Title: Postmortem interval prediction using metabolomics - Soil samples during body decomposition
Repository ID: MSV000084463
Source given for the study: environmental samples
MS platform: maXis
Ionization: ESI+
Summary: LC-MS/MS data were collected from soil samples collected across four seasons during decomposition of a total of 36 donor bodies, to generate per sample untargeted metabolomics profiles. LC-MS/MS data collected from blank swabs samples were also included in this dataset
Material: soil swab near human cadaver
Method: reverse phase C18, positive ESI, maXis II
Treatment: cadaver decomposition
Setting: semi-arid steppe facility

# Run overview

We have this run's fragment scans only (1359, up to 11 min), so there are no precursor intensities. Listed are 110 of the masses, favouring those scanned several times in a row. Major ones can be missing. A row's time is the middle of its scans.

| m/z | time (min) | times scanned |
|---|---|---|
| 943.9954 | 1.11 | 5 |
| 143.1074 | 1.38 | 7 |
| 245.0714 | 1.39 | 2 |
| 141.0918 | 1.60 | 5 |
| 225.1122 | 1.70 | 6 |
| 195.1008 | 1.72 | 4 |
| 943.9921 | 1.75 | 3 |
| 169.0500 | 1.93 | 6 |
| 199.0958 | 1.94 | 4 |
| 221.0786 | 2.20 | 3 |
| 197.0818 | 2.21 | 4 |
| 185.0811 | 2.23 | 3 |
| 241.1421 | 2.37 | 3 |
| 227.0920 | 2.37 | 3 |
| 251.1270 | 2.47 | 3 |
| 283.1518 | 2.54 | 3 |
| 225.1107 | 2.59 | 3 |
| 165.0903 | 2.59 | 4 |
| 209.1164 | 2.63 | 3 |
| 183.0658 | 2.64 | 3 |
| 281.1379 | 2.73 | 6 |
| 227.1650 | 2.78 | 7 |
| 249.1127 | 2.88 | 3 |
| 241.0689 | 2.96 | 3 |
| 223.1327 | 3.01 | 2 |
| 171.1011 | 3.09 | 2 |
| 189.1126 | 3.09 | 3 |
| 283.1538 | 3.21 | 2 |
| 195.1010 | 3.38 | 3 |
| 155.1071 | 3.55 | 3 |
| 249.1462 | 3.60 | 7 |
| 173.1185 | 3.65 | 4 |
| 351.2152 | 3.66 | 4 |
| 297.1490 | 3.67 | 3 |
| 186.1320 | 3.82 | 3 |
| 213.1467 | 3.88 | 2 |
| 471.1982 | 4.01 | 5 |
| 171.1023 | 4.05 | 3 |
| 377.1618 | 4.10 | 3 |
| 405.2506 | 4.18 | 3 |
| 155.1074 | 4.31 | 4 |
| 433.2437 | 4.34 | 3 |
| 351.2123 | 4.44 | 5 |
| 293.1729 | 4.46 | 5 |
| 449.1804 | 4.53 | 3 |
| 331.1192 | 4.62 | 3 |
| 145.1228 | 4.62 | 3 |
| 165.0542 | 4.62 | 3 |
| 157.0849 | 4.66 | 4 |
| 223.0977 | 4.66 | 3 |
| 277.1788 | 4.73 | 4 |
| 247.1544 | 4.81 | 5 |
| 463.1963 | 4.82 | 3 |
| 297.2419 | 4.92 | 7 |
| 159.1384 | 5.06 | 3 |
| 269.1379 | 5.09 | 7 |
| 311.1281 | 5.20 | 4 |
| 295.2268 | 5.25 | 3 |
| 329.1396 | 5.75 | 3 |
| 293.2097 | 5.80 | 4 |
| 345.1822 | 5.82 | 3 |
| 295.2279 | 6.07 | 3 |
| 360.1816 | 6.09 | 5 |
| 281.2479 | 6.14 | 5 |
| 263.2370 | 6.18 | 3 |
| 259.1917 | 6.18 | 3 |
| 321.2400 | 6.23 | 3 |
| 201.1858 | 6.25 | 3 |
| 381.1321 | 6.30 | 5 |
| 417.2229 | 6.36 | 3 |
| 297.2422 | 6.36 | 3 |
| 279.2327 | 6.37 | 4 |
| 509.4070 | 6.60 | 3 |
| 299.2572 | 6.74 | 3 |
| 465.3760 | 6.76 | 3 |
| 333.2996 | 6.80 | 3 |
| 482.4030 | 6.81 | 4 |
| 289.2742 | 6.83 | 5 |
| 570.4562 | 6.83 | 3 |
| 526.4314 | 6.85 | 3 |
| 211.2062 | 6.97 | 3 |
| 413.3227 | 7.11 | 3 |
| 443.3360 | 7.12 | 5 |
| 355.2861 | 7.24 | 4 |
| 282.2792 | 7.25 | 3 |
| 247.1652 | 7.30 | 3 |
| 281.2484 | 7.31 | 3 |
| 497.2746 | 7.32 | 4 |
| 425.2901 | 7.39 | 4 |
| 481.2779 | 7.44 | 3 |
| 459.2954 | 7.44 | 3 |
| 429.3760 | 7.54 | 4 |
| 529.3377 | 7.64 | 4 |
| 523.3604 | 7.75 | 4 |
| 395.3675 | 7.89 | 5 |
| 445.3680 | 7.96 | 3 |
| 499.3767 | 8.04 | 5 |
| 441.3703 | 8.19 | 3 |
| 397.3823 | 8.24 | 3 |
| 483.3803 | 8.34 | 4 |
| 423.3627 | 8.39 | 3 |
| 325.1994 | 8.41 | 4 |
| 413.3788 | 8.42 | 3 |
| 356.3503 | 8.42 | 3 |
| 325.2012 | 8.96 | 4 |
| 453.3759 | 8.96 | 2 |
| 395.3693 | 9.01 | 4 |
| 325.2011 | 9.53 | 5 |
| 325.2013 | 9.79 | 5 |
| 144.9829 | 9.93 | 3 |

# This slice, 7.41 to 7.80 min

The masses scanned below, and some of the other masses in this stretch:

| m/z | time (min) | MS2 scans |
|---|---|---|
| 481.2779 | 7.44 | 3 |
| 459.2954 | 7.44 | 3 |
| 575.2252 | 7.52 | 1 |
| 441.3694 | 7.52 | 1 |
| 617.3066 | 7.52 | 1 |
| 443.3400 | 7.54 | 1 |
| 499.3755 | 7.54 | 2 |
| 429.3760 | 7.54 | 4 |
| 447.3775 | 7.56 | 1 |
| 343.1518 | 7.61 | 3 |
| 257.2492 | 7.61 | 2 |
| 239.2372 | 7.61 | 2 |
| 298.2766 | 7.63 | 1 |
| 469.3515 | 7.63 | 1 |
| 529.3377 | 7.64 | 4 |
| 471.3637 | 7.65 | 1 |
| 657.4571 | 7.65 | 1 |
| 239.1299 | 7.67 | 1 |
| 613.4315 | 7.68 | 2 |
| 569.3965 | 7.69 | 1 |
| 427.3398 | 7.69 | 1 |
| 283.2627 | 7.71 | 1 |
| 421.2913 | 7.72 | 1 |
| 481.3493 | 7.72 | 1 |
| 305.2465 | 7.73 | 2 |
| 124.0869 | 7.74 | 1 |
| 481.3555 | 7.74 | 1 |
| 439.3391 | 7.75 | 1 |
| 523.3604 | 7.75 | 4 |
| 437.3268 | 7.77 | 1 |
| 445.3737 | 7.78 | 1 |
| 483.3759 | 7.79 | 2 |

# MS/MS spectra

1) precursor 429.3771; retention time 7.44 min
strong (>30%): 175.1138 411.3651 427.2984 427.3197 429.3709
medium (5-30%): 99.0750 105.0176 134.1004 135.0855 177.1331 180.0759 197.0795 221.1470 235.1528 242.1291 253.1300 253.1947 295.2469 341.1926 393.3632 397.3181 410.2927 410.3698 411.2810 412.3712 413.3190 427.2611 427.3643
Neutral losses: H2O to 411.3651. Small ions: 105.0176 C3H5O4+. No confident formula. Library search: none.

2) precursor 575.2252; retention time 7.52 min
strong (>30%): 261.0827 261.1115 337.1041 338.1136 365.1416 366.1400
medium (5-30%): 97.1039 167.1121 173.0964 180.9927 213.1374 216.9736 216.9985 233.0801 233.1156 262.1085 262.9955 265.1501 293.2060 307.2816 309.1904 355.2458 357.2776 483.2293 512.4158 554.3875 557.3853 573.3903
C31H36NaO9+; most likely C31H36O9 as [M+Na]+. No structure assigned. A better scan would help confirm this.
Fragment ions:
- 365.1416 = C22H21O5+
- 355.2458 = C27H31+
- 216.9985 = C7H5O8+
- 173.0964 = C12H13O+

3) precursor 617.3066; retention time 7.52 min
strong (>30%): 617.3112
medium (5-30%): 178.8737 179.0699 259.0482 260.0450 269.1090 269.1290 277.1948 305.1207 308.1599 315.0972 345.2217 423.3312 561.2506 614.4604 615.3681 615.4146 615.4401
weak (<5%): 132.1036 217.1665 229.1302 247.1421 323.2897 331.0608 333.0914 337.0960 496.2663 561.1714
Neutral losses: C4H8 to 561.2506. Small ions: 132.1036 C6H14NO2+. No confident formula. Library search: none.

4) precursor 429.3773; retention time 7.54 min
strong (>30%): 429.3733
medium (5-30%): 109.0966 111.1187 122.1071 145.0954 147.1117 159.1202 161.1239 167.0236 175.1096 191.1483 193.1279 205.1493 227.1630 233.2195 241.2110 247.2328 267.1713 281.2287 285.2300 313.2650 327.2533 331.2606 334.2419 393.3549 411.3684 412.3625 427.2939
Neutral losses: H2O to 411.3684, 2 H2O to 393.3549. Small ions: 145.0954 C6H13N2O2+. No confident formula. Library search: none.

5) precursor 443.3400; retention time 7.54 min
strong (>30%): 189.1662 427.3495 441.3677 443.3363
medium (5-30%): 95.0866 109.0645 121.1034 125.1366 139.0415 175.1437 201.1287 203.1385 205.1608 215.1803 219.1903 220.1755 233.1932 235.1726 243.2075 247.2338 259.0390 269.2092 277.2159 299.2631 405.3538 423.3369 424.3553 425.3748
Neutral losses: HF to 423.3369. Small ions: 95.0866 C7H11+. No confident formula. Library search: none.

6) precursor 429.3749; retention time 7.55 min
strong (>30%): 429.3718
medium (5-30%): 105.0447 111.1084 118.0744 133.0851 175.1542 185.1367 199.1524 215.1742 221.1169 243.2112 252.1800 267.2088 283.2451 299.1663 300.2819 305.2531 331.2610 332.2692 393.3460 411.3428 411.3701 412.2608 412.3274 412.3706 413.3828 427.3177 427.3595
Tentative composition C29H49O2+. A better scan would help confirm this.

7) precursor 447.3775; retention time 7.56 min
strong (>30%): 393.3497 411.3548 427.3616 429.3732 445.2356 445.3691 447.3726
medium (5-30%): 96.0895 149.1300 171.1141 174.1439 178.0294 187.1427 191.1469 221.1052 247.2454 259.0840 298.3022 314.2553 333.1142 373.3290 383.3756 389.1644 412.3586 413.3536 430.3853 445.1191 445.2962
Tentative composition C29H51O3+. A better scan would help confirm this. Much of the strong signal is not assigned to this ion.

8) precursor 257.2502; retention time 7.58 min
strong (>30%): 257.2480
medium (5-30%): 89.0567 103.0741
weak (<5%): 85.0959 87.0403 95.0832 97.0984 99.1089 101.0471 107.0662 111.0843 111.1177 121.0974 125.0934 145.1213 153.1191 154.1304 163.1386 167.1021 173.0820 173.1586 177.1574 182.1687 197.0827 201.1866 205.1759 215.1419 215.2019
Neutral losses: C3H6 to 215.2019, C4H8 to 201.1866. Small ions: 111.1177 C8H15+. No confident formula. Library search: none.

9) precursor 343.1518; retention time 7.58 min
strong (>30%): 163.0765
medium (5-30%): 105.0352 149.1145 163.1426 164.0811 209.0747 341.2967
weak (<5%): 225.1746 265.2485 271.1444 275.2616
[M+H]+ of C20H22O5; best candidate, uncertain: Di(propylene glycol) dibenzoate, CC(COCC(C)OC(=O)c1ccccc1)OC(=O)c1ccccc1. A better scan would help confirm this.
Fragment ions:
- 163.0765 = C10H11O2+
- 105.0352 = C7H5O+
Chance of each structure for C20H22O5 [M+H]+:
- Di(propylene glycol) dibenzoate, CC(COCC(C)OC(=O)c1ccccc1)OC(=O)c1ccccc1: 53%
- 2-(2-benzoyloxypropoxy)propyl benzoate, CC(COC(=O)c1ccccc1)OCC(C)OC(=O)c1ccccc1: 18%
- 3-(3-benzoyloxypropoxy)propyl benzoate, O=C(OCCCOCCCOC(=O)c1ccccc1)c1ccccc1: 7%
- other: 22%

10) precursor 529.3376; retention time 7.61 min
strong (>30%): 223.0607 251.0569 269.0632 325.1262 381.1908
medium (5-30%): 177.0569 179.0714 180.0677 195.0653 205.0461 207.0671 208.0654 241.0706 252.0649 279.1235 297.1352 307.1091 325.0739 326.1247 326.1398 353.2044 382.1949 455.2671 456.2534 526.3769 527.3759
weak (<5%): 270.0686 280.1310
Tentative composition C28H49O9+.
Fragment ions:
- 455.2671 = C24H39O8+ (C4H10O lost)
- 297.1352 = C15H21O6+
- 279.1235 = C15H19O5+
- 269.0632 = C12H13O7+
- 251.0569 = C12H11O6+
- 241.0706 = C11H13O6+
- 223.0607 = C11H11O5+
- 207.0671 = C11H11O4+
- 195.0653 = C10H11O4+
- 179.0714 = C10H11O3+

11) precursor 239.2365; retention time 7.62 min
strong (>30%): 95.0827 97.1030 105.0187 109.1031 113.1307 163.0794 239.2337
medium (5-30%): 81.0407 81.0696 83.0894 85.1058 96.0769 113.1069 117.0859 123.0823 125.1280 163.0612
Composition C16H31O+; not identified further. A better scan would help confirm this. Much of the strong signal is not assigned to this ion.

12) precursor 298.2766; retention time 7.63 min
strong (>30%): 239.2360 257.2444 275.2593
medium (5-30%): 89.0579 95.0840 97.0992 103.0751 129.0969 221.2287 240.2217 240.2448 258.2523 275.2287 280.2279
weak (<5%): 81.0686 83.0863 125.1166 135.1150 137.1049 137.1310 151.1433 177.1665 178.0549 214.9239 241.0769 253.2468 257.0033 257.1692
Tentative composition C18H36NO2+. A better scan would help confirm this.
Fragment ions:
- 257.2444 = C16H33O2+ (C2H3N lost)
- 239.2360 = C16H31O+ (C2H5NO lost)
- 221.2287 = C16H29+ (C2H7NO2 lost)
- 135.1150 = C10H15+
- 103.0751 = C5H11O2+
- 97.0992 = C7H13+
- 95.0840 = C7H11+
- 81.0686 = C6H9+

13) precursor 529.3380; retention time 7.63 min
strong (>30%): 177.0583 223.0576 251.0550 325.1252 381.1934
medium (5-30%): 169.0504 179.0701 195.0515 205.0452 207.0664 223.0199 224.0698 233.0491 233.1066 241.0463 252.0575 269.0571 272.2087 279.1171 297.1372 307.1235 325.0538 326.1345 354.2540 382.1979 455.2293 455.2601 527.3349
Tentative composition C28H49O9+. Much of the strong signal is not assigned to this ion.

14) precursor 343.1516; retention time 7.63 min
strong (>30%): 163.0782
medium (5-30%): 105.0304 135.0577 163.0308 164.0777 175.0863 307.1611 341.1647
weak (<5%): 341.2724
Tentative composition C20H23O5+. A better scan would help confirm this. Much of the strong signal is not assigned to this ion.

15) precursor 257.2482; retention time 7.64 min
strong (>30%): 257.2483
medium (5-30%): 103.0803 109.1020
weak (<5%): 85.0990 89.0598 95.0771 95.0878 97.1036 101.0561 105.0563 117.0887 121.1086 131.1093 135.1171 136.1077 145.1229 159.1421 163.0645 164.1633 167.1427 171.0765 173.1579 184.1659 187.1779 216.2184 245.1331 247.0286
Tentative composition C16H33O2+.

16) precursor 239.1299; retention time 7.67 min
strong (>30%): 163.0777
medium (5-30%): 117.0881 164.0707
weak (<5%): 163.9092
Tentative composition C13H19O4+. A better scan would help confirm this. Much of the strong signal is not assigned to this ion.

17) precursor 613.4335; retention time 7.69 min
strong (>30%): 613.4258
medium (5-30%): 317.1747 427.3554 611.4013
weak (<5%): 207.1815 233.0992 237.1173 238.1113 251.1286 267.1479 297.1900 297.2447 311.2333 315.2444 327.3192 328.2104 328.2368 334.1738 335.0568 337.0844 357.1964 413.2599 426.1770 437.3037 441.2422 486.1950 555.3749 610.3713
Tentative composition C32H62NaO9+. Another ion of the same compound would help confirm this.

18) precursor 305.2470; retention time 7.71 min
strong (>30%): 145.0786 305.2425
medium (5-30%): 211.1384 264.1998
Composition C18H34NaO2+; not identified further. Another ion of the same compound would help confirm this.

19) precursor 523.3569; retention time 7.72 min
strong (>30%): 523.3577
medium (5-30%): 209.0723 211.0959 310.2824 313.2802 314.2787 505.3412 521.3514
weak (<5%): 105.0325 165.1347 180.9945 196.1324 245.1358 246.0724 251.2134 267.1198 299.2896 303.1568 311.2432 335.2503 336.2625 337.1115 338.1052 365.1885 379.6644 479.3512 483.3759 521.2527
Composition C28H52NaO7+; not identified further. Another ion of the same compound would help confirm this.

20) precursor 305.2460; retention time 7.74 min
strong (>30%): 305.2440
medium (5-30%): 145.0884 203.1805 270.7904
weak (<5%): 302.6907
Composition C18H34NaO2+; not identified further. Another ion of the same compound would help confirm this.

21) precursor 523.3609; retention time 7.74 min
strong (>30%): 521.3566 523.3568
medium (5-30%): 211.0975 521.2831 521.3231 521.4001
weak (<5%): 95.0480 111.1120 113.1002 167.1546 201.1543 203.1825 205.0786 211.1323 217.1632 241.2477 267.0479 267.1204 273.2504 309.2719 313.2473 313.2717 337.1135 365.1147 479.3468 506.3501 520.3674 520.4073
Composition C28H52NaO7+; not identified further. Another ion of the same compound would help confirm this.

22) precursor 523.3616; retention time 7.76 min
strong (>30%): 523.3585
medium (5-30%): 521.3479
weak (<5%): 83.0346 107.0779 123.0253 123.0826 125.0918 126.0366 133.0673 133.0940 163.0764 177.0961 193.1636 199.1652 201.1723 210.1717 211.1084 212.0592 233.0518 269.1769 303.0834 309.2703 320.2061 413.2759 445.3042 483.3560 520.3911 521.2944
Composition C28H52NaO7+; not identified further. Another ion of the same compound would help confirm this.

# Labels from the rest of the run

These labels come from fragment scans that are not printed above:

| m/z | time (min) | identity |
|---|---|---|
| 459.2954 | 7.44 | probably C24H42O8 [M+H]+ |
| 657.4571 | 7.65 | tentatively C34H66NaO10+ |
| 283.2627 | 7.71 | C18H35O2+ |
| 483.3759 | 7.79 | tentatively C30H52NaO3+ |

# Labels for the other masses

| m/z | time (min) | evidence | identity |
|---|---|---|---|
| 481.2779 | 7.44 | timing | probably [M+Na]+ of the molecule that gives 459.2954 (C24H42O8) |
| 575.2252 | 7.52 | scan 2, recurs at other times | probably C31H36O9 [M+Na]+ (perhaps background, or a peak's tail) |
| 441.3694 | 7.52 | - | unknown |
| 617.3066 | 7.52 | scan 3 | unknown |
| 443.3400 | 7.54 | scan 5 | unknown |
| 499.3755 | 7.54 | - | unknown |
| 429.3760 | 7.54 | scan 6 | tentatively C29H49O2+ |
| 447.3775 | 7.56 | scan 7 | tentatively C29H51O3+ (the spectrum may be mixed) |
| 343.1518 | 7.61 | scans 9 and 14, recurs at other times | tentatively Di(propylene glycol) dibenzoate, C20H22O5 [M+H]+, usually a lab contaminant (perhaps background, or a peak's tail) |
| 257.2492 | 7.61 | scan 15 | tentatively C16H33O2+ |
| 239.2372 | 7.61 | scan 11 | probably C16H31O+ (the spectrum may be mixed) |
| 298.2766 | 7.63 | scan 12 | tentatively C18H36NO2+ |
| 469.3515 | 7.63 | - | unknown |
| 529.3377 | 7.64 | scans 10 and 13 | tentatively C28H49O9+ |
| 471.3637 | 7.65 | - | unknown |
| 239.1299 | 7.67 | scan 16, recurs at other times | tentatively C13H19O4+ (the spectrum may be mixed) (perhaps background, or a peak's tail) |
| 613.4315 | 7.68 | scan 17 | tentatively C32H62NaO9+ |
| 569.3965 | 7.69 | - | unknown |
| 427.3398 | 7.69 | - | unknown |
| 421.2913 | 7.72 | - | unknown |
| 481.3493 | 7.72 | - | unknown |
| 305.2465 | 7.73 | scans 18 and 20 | probably C18H34NaO2+ |
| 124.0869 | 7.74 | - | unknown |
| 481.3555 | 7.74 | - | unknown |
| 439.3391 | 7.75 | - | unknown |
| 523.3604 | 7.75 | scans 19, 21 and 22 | probably C28H52NaO7+ |
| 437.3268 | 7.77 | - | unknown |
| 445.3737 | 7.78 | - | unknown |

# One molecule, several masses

- At 7.44 min, 2 masses probably come from one molecule, C24H42O8: 459.2954 [M+H]+ and 481.2779 [M+Na]+.